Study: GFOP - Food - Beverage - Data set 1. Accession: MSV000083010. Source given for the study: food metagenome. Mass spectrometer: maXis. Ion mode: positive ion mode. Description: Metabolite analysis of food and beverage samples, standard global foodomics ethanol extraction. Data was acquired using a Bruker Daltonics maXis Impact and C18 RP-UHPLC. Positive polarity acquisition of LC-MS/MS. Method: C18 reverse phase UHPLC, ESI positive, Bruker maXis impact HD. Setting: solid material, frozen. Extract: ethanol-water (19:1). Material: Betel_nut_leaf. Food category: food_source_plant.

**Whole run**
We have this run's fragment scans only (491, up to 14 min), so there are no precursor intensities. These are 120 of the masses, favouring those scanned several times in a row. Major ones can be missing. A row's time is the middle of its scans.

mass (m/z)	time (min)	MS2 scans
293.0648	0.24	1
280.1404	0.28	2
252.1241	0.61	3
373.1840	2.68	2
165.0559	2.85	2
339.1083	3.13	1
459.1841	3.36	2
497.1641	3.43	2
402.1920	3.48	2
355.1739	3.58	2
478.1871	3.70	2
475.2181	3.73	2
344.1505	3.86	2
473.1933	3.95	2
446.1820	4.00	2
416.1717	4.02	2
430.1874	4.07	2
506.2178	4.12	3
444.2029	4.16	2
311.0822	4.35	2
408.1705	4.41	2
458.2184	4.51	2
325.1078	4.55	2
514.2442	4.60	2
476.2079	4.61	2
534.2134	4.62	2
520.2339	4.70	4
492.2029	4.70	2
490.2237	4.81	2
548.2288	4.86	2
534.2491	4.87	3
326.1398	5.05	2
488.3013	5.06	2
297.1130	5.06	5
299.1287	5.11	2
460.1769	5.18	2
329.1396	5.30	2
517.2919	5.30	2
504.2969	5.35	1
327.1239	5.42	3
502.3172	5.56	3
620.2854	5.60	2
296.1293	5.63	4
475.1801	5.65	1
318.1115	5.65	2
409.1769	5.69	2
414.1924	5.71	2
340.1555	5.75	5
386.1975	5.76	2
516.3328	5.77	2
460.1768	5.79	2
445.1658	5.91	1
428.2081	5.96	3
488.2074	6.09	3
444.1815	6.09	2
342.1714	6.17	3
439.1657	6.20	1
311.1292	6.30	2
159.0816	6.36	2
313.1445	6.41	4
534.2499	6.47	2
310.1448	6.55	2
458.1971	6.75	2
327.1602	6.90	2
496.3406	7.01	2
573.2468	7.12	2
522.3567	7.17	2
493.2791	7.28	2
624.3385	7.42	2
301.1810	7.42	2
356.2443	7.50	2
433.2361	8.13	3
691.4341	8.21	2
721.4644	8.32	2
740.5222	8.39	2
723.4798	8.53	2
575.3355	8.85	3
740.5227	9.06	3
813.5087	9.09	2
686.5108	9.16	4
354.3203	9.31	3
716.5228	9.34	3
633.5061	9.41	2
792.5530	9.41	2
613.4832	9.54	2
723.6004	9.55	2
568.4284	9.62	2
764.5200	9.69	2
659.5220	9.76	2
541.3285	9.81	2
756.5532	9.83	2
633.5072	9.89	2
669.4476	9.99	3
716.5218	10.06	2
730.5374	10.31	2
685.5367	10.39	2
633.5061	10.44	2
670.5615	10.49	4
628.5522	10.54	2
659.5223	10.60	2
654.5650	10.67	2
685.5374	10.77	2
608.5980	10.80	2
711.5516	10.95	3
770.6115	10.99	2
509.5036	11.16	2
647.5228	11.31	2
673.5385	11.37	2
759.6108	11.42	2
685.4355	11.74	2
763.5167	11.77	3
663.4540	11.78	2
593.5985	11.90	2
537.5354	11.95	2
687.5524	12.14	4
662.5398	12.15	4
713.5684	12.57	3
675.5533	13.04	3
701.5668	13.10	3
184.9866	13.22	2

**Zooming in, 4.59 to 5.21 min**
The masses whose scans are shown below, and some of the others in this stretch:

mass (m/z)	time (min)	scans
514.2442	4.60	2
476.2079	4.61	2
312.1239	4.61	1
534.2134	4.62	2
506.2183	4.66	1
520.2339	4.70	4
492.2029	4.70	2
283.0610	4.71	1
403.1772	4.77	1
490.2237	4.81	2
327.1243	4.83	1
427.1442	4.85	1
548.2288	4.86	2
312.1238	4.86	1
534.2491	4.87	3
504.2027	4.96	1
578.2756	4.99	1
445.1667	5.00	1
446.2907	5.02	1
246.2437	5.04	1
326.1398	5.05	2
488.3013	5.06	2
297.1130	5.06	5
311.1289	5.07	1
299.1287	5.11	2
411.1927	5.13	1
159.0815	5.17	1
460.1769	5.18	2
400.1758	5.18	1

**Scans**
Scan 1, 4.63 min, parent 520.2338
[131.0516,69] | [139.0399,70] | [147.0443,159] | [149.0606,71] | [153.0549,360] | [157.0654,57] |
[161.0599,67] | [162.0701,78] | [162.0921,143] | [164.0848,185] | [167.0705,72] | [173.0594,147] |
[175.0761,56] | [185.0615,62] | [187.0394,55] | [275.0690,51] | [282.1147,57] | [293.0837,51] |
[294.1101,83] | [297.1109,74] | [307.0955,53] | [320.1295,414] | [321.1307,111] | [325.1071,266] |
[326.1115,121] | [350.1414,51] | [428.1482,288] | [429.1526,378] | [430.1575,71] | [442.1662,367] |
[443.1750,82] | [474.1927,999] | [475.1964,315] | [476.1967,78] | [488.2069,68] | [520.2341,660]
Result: Likely formula C30H33NO7 ([M+H]+, ion C30H34NO7+).
Fragment ions: 131.0516 = C9H7O+ | 139.0399 = C7H7O3+ | 147.0443 = C9H7O2+ | 149.0606 = C9H9O2+ | 153.0549 = C8H9O3+ | 157.0654 = C11H9O+ | 161.0599 = C10H9O2+ | 162.0921 = C10H12NO+ | 167.0705 = C9H11O3+ | 175.0761 = C11H11O2+ | 185.0615 = C12H9O2+ | 187.0394 = C11H7O3+ | 282.1147 = C17H16NO3+ | 293.0837 = C18H13O4+ | 320.1295 = C20H18NO3+ | 325.1071 = C19H17O5+ | 350.1414 = C21H20NO4+ | 442.1662 = C27H24NO5+ | 474.1927 = C28H28NO6+ (loss of C2H6O) | 488.2069 = C29H30NO6+ (loss of CH4O) | 520.2341 = precursor
Ranked candidates for C30H33NO7 [M+H]+: CCOC1c2c(cc3c4c2CCc2c(OC)cc(O)c(c2-4)CN3C)OCC1c1cc(OC)c(O)c(OC)c1 (in silico), p=0.11 | CCOCC1c2c(cc3c4c2CCc2c(OC)cc(O)c(c2-4)CN3)OCC1c1cc(OC)c(O)c(OC)c1 (in silico), p=0.04 | none of these, p=0.85

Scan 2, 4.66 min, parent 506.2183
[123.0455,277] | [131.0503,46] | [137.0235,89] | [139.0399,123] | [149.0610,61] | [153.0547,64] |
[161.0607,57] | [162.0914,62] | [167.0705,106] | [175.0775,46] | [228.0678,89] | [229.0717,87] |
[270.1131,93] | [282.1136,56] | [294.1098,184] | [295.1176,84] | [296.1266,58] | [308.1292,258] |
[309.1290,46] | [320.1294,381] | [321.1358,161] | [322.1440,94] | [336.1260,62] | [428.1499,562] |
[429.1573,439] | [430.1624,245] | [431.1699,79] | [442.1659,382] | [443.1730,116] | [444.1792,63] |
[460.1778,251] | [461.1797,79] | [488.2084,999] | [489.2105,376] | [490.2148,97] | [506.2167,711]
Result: Precursor loses H2O to 488.2084, C2H6O to 460.1778. Ranked ion formulas (unconfirmed): C27H33NNaO7+, score 0.25.

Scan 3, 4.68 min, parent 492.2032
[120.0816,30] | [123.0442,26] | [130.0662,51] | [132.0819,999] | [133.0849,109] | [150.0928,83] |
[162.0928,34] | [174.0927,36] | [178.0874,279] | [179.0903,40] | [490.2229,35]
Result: Low-mass fragments fit 132.0819 C9H10N+, 130.0662 C9H8N+.

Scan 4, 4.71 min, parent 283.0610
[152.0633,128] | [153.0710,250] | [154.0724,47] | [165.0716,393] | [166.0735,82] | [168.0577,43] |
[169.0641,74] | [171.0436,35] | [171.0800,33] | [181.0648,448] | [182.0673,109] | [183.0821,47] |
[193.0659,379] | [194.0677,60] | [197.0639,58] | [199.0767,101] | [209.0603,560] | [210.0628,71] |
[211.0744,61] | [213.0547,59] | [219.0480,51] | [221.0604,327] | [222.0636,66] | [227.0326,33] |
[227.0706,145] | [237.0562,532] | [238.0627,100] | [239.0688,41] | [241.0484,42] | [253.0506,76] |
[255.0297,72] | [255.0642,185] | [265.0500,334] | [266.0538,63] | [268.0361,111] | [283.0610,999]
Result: Likely formula C16H10O5 ([M+H]+, ion C16H11O5+).
Fragment ions: 153.0710 = C12H9+ | 165.0716 = C13H9+ | 181.0648 = C13H9O+ | 183.0821 = C13H11O+ (loss of C3O4) | 193.0659 = C14H9O+ (loss of C2H2O4) | 199.0767 = C13H11O2+ (loss of C3O3) | 209.0603 = C14H9O2+ (loss of C2H2O3) | 213.0547 = C13H9O3+ (loss of C3H2O2) | 221.0604 = C15H9O2+ (loss of CH2O3) | 227.0706 = C14H11O3+ (loss of C2O2) | 237.0562 = C15H9O3+ (loss of CH2O2) | 253.0506 = C15H9O4+ (loss of CH2O) | 265.0500 = C16H9O4+ (loss of H2O) | 283.0610 = precursor

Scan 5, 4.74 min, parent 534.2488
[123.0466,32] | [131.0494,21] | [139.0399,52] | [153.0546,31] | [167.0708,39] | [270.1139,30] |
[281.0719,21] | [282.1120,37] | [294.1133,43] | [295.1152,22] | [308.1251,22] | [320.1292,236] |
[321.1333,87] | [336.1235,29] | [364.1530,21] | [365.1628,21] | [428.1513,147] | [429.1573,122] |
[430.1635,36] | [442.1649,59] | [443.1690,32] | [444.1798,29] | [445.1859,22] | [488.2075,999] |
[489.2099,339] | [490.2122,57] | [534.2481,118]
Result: Likely formula C31H35NO7 ([M+H]+, ion C31H36NO7+).
Fragment ions: 139.0399 = C7H7O3+ | 294.1133 = C18H16NO3+ | 320.1292 = C20H18NO3+ | 488.2075 = C29H30NO6+ (loss of C2H6O) | 534.2481 = precursor

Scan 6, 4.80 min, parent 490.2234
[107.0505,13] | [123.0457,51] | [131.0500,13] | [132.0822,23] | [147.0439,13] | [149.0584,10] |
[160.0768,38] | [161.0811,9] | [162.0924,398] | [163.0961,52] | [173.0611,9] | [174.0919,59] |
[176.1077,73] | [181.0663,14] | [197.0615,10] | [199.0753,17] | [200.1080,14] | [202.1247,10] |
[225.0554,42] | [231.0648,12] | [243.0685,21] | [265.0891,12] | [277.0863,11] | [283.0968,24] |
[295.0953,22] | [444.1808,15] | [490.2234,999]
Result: Low-mass fragments fit 132.0822 C9H10N+.

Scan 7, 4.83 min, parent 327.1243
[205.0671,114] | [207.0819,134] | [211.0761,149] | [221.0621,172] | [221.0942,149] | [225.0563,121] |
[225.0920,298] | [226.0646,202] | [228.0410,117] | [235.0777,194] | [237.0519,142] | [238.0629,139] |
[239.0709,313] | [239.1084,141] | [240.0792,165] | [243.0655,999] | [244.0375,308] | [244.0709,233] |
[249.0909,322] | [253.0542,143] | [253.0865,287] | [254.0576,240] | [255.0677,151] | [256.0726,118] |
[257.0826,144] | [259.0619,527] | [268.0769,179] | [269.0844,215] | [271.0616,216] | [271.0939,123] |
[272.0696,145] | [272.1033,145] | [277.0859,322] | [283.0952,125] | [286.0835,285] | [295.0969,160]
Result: Likely formula C19H18O5 ([M+H]+, ion C19H19O5+).
Fragment ions: 205.0671 = C15H9O+ | 207.0819 = C15H11O+ | 211.0761 = C14H11O2+ | 221.0621 = C15H9O2+ | 225.0563 = C14H9O3+ | 225.0920 = C15H13O2+ | 235.0777 = C16H11O2+ (loss of C3H8O3) | 239.0709 = C15H11O3+ (loss of C4H8O2) | 239.1084 = C16H15O2+ (loss of C3H4O3) | 243.0655 = C14H11O4+ (loss of C5H8O) | 253.0865 = C16H13O3+ (loss of C3H6O2) | 255.0677 = C15H11O4+ (loss of C4H8O) | 257.0826 = C15H13O4+ (loss of C4H6O) | 259.0619 = C14H11O5+ (loss of C5H8) | 269.0844 = C16H13O4+ (loss of C3H6O) | 271.0616 = C15H11O5+ (loss of C4H8) | 277.0859 = C18H13O3+ | 295.0969 = C18H15O4+ (loss of CH4O)

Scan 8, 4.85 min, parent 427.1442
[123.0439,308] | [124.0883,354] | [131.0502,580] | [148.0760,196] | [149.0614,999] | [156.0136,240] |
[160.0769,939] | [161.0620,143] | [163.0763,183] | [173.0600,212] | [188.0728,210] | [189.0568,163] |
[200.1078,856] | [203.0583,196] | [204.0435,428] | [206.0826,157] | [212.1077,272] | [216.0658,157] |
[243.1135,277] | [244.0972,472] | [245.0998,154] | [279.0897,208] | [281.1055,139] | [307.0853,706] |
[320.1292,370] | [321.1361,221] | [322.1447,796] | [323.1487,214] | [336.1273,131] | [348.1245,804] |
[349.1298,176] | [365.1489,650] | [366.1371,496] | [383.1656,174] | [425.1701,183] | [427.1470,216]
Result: Ranked ion formulas (unconfirmed): C21H23N4O4S+, score 0.15.

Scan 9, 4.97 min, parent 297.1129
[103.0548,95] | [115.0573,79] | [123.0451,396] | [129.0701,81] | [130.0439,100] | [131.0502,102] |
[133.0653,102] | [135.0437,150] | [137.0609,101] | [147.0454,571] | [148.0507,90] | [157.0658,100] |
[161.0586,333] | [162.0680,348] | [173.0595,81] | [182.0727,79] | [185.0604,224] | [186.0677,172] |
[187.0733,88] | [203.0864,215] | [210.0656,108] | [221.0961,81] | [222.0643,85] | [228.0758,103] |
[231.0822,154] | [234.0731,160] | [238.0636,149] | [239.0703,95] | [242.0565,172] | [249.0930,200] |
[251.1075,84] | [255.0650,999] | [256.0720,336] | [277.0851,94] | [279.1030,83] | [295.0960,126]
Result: Tentative composition C18H17O4+.
Fragment ions: 103.0548 = C8H7+ | 123.0451 = C7H7O2+ | 129.0701 = C10H9+ | 131.0502 = C9H7O+ | 133.0653 = C9H9O+ | 137.0609 = C8H9O2+ | 147.0454 = C9H7O2+ | 157.0658 = C11H9O+ | 185.0604 = C12H9O2+ | 203.0864 = C16H11+ (loss of C2H6O4) | 221.0961 = C16H13O+ (loss of C2H4O3) | 231.0822 = C17H11O+ | 239.0703 = C15H11O3+ (loss of C3H6O) | 249.0930 = C17H13O2+ (loss of CH4O2) | 251.1075 = C17H15O2+ (loss of CH2O2) | 279.1030 = C18H15O3+ (loss of H2O)

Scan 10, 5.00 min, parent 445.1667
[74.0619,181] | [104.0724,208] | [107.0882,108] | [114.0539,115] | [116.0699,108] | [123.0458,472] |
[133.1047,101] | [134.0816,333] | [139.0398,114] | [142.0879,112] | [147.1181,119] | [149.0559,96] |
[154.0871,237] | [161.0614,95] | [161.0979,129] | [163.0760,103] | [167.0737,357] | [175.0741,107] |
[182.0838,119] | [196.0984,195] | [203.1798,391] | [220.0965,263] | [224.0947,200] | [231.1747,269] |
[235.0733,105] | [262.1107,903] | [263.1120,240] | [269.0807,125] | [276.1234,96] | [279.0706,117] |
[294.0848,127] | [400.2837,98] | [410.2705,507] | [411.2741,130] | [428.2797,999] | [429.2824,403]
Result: Low-mass fragments fit 147.1181 C11H15+, 134.0816 C5H12NO3+, 104.0724 C4H10NO2+, 74.0619 C3H8NO+.

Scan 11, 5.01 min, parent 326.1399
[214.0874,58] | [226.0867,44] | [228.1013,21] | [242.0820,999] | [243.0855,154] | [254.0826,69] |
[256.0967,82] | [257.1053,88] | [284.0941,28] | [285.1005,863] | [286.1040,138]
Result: Likely formula C19H19NO4 ([M+H]+, ion C19H20NO4+).
Fragment ions: 214.0874 = C13H12NO2+ | 226.0867 = C14H12NO2+ | 242.0820 = C14H12NO3+ (loss of C5H8O) | 254.0826 = C15H12NO3+ (loss of C4H8O) | 256.0967 = C15H14NO3+ (loss of C4H6O)

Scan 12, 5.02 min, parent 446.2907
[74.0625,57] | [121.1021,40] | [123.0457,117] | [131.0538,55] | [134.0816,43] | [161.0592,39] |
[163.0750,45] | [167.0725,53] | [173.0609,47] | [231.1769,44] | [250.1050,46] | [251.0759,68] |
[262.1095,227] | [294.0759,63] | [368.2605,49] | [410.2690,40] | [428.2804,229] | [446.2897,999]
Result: Tentative composition C26H40NO5+.
Fragment ions: 121.1021 = C9H13+ | 123.0457 = C7H7O2+ | 134.0816 = C5H12NO3+ | 167.0725 = C9H11O3+ | 173.0609 = C11H9O2+ | 231.1769 = C16H23O+ | 262.1095 = C14H16NO4+ | 368.2605 = C24H34NO2+ (loss of C2H6O3) | 410.2690 = C26H36NO3+ (loss of 2 H2O) | 428.2804 = C26H38NO4+ (loss of H2O) | 446.2897 = precursor

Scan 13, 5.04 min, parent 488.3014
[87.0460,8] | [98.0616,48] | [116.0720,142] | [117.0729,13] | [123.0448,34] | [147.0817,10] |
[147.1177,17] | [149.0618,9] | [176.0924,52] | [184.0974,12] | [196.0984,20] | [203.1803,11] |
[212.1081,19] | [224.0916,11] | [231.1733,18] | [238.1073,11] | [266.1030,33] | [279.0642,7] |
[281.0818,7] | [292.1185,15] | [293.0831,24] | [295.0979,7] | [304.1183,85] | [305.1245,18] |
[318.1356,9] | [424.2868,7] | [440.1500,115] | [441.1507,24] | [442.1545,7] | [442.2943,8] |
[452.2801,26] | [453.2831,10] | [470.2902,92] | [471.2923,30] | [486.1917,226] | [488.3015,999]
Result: Precursor loses 2 H2O to 452.2801. Low-mass fragments fit 116.0720 C5H10NO2+.

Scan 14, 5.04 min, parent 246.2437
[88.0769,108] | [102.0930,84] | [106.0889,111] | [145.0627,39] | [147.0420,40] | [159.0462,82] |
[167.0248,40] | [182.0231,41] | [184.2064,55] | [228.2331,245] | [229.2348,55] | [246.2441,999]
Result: The ion is C14H32NO2+. Likely class: Fatty Acyls. This scan alone may not settle the call.
Fragment ions: 184.2064 = C12H26N+ (loss of C2H6O2) | 228.2331 = C14H30NO+ (loss of H2O) | 246.2441 = precursor

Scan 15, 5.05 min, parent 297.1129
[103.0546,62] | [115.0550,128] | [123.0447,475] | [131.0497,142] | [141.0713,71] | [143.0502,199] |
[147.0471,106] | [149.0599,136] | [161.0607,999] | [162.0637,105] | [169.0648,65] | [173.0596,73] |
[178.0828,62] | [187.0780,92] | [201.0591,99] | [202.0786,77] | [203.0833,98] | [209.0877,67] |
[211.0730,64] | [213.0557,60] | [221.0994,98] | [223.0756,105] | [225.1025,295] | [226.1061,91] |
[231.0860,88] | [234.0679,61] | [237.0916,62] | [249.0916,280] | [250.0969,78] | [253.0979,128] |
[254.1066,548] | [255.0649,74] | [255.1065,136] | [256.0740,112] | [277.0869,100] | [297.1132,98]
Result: Likely formula C18H16O4 ([M+H]+, ion C18H17O4+).
Fragment ions: 103.0546 = C8H7+ | 115.0550 = C9H7+ | 123.0447 = C7H7O2+ | 131.0497 = C9H7O+ | 141.0713 = C11H9+ | 143.0502 = C10H7O+ | 149.0599 = C9H9O2+ | 161.0607 = C10H9O2+ | 169.0648 = C12H9O+ | 187.0780 = C12H11O2+ | 213.0557 = C13H9O3+ (loss of C5H8O) | 221.0994 = C16H13O+ (loss of C2H4O3) | 223.0756 = C15H11O2+ (loss of C3H6O2) | 237.0916 = C16H13O2+ (loss of C2H4O2) | 249.0916 = C17H13O2+ (loss of CH4O2) | 297.1132 = precursor

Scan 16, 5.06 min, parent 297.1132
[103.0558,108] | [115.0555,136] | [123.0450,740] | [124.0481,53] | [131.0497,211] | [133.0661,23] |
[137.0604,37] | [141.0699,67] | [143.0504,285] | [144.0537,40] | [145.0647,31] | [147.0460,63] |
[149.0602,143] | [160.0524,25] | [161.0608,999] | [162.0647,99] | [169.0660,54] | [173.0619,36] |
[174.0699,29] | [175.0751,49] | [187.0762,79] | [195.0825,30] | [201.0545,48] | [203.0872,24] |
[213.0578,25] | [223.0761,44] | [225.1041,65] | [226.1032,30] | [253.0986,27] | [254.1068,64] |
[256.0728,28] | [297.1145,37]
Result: Likely formula C18H16O4 ([M+H]+, ion C18H17O4+).
Fragment ions: 103.0558 = C8H7+ | 115.0555 = C9H7+ | 123.0450 = C7H7O2+ | 131.0497 = C9H7O+ | 141.0699 = C11H9+ | 143.0504 = C10H7O+ | 147.0460 = C9H7O2+ | 149.0602 = C9H9O2+ | 161.0608 = C10H9O2+ | 169.0660 = C12H9O+ | 187.0762 = C12H11O2+ | 223.0761 = C15H11O2+ (loss of C3H6O2) | 297.1145 = precursor

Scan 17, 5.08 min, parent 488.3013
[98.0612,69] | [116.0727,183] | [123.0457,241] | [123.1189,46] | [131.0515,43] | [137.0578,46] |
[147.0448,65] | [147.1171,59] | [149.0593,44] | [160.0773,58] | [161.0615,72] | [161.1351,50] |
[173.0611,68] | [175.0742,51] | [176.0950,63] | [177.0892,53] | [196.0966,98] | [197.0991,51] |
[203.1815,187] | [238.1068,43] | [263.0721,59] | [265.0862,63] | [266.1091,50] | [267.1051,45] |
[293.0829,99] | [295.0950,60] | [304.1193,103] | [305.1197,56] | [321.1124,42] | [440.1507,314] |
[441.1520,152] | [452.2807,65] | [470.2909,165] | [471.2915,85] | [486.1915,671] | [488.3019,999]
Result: Precursor loses H2O to 470.2909. Low-mass fragments fit 123.1189 C9H15+, 116.0727 C5H10NO2+.

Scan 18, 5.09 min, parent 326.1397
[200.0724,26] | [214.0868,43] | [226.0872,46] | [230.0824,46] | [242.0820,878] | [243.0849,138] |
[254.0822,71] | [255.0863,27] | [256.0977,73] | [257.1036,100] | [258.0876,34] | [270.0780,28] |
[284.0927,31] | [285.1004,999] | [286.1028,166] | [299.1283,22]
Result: Likely formula C19H19NO4 ([M+H]+, ion C19H20NO4+).
Fragment ions: 214.0868 = C13H12NO2+ | 226.0872 = C14H12NO2+ | 230.0824 = C13H12NO3+ (loss of C6H8O) | 242.0820 = C14H12NO3+ (loss of C5H8O) | 254.0822 = C15H12NO3+ (loss of C4H8O) | 256.0977 = C15H14NO3+ (loss of C4H6O)

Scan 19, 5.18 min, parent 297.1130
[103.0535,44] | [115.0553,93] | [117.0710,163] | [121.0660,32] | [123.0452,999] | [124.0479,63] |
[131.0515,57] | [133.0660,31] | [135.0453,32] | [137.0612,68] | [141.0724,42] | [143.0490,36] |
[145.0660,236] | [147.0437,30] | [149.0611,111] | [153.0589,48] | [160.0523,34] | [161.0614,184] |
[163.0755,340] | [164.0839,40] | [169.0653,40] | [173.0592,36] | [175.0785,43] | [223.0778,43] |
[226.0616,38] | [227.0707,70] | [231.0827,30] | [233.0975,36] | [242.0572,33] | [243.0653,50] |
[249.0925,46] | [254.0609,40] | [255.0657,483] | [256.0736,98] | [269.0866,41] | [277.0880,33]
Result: Likely formula C18H16O4 ([M+H]+, ion C18H17O4+).
Fragment ions: 115.0553 = C9H7+ | 117.0710 = C9H9+ | 123.0452 = C7H7O2+ | 131.0515 = C9H7O+ | 137.0612 = C8H9O2+ | 141.0724 = C11H9+ | 145.0660 = C10H9O+ | 149.0611 = C9H9O2+ | 161.0614 = C10H9O2+ | 163.0755 = C10H11O2+ | 175.0785 = C11H11O2+ | 223.0778 = C15H11O2+ (loss of C3H6O2) | 227.0707 = C14H11O3+ (loss of C4H6O) | 243.0653 = C14H11O4+ (loss of C4H6) | 249.0925 = C17H13O2+ (loss of CH4O2) | 255.0657 = C15H11O4+ (loss of C3H6)
Ranked candidates for C18H16O4 [M+H]+: 5,6,6a,7-tetrahydrobenzo[a]anthracene-3,4,9,10-tetrol, Oc1cc2c(cc1O)CC1CCc3c(ccc(O)c3O)C1=C2, p=0.10 | none of these, p=0.90

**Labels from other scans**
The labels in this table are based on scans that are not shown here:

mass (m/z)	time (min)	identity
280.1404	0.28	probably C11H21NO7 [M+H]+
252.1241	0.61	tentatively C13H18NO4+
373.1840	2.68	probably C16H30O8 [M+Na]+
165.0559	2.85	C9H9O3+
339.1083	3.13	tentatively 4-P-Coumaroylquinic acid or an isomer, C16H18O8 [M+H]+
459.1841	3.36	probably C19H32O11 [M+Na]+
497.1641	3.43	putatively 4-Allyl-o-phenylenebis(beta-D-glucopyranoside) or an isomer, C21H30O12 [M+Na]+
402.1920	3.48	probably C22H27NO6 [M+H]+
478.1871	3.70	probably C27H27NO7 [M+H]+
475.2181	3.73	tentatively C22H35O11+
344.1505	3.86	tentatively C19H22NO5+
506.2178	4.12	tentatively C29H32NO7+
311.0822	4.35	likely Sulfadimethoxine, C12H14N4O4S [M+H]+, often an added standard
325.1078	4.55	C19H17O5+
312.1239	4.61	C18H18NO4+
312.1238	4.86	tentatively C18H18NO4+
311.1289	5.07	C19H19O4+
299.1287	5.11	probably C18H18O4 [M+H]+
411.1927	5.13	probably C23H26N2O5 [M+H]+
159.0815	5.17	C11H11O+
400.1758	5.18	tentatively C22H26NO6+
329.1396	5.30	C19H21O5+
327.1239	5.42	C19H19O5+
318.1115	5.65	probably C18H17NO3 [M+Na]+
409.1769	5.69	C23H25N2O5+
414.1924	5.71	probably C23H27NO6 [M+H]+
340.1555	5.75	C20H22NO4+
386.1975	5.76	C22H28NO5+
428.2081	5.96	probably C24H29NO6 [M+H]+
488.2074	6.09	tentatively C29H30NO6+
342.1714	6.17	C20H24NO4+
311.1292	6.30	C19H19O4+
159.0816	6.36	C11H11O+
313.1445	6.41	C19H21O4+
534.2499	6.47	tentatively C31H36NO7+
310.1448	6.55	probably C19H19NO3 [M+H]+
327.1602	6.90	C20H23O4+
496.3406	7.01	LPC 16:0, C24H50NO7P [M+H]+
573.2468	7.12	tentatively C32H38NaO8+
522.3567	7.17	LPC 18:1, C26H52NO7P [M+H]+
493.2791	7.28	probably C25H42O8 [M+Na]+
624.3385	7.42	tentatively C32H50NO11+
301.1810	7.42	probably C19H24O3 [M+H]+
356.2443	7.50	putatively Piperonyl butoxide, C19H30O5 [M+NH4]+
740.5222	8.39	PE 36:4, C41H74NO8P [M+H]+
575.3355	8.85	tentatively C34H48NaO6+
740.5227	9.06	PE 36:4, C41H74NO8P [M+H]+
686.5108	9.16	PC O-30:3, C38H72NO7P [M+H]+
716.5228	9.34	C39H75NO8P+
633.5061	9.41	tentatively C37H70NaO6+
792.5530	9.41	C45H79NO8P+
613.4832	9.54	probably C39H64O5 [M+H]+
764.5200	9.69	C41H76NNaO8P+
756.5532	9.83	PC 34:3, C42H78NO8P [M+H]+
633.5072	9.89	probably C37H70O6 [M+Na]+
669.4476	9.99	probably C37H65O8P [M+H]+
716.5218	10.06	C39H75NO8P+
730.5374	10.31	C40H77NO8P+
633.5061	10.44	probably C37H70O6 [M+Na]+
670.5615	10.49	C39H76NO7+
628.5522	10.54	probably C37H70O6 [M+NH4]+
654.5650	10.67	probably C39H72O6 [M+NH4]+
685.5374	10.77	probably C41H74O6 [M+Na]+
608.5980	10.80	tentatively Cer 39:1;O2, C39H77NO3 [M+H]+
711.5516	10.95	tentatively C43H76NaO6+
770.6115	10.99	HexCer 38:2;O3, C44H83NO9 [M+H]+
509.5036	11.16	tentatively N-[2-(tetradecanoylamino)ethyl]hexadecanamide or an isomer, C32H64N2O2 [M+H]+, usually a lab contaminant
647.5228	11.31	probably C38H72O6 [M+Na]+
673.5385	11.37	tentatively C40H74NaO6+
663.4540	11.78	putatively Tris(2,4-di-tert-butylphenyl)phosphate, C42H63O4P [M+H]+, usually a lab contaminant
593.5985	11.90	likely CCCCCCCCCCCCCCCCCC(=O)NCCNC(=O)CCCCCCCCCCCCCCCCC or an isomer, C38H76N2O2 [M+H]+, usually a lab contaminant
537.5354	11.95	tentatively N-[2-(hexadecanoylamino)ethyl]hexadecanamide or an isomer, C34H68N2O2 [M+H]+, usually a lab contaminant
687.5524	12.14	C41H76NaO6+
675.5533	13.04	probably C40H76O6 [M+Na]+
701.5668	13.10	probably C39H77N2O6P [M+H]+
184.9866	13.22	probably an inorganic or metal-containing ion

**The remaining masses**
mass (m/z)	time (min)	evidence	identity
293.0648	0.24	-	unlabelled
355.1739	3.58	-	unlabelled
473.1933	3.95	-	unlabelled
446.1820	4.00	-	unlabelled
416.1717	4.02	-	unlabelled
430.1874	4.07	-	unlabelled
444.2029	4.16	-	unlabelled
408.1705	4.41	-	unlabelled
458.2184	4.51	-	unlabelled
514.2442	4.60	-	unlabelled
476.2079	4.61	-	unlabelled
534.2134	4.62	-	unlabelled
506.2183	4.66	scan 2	unlabelled
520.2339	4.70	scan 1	probably C30H33NO7 [M+H]+
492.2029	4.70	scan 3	unlabelled
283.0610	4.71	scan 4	probably C16H10O5 [M+H]+
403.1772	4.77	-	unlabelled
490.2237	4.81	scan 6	unlabelled
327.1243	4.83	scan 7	probably C19H18O5 [M+H]+
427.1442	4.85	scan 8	unlabelled
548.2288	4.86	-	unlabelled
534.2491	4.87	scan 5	probably C31H35NO7 [M+H]+
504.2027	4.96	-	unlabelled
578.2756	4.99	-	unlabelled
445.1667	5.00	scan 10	unlabelled
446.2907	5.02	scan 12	tentatively C26H40NO5+
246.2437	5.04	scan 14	probably C14H32NO2+
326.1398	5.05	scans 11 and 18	probably C19H19NO4 [M+H]+
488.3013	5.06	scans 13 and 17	unlabelled
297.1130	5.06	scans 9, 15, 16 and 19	probably C18H16O4 [M+H]+
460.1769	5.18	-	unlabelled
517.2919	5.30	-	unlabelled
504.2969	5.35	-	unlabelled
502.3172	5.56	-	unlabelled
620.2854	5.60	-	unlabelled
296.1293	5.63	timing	probably [M+H]+ of the molecule that gives 318.1115 (C18H17NO3)
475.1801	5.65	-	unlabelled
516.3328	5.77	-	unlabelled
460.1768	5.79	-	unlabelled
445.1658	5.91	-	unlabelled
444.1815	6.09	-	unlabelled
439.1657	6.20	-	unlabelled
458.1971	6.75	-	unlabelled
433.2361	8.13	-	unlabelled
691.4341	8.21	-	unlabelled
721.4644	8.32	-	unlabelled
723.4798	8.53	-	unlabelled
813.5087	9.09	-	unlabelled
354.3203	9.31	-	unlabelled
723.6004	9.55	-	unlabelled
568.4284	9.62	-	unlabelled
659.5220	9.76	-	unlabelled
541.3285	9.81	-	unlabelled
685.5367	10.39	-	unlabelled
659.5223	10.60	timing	probably [M+Na]+ of the molecule that gives 654.5650 (C39H72O6)
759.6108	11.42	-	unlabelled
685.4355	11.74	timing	probably [M+Na]+ of the molecule that gives 663.4540 (putatively Tris(2,4-di-tert-butylphenyl)phosphate), usually a lab contaminant
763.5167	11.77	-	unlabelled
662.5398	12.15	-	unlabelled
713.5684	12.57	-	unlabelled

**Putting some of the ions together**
- At 5.65 min, 2 masses probably come from one molecule, C18H17NO3: 318.1115 [M+Na]+ and 296.1293 [M+H]+.
- At 10.67 min, 2 masses probably come from one molecule, C39H72O6: 654.5650 [M+NH4]+ and 659.5223 [M+Na]+.
- At 11.78 min, 2 masses probably come from one molecule, putatively Tris(2,4-di-tert-butylphenyl)phosphate (C42H63O4P), usually a lab contaminant: 663.4540 [M+H]+ and 685.4355 [M+Na]+.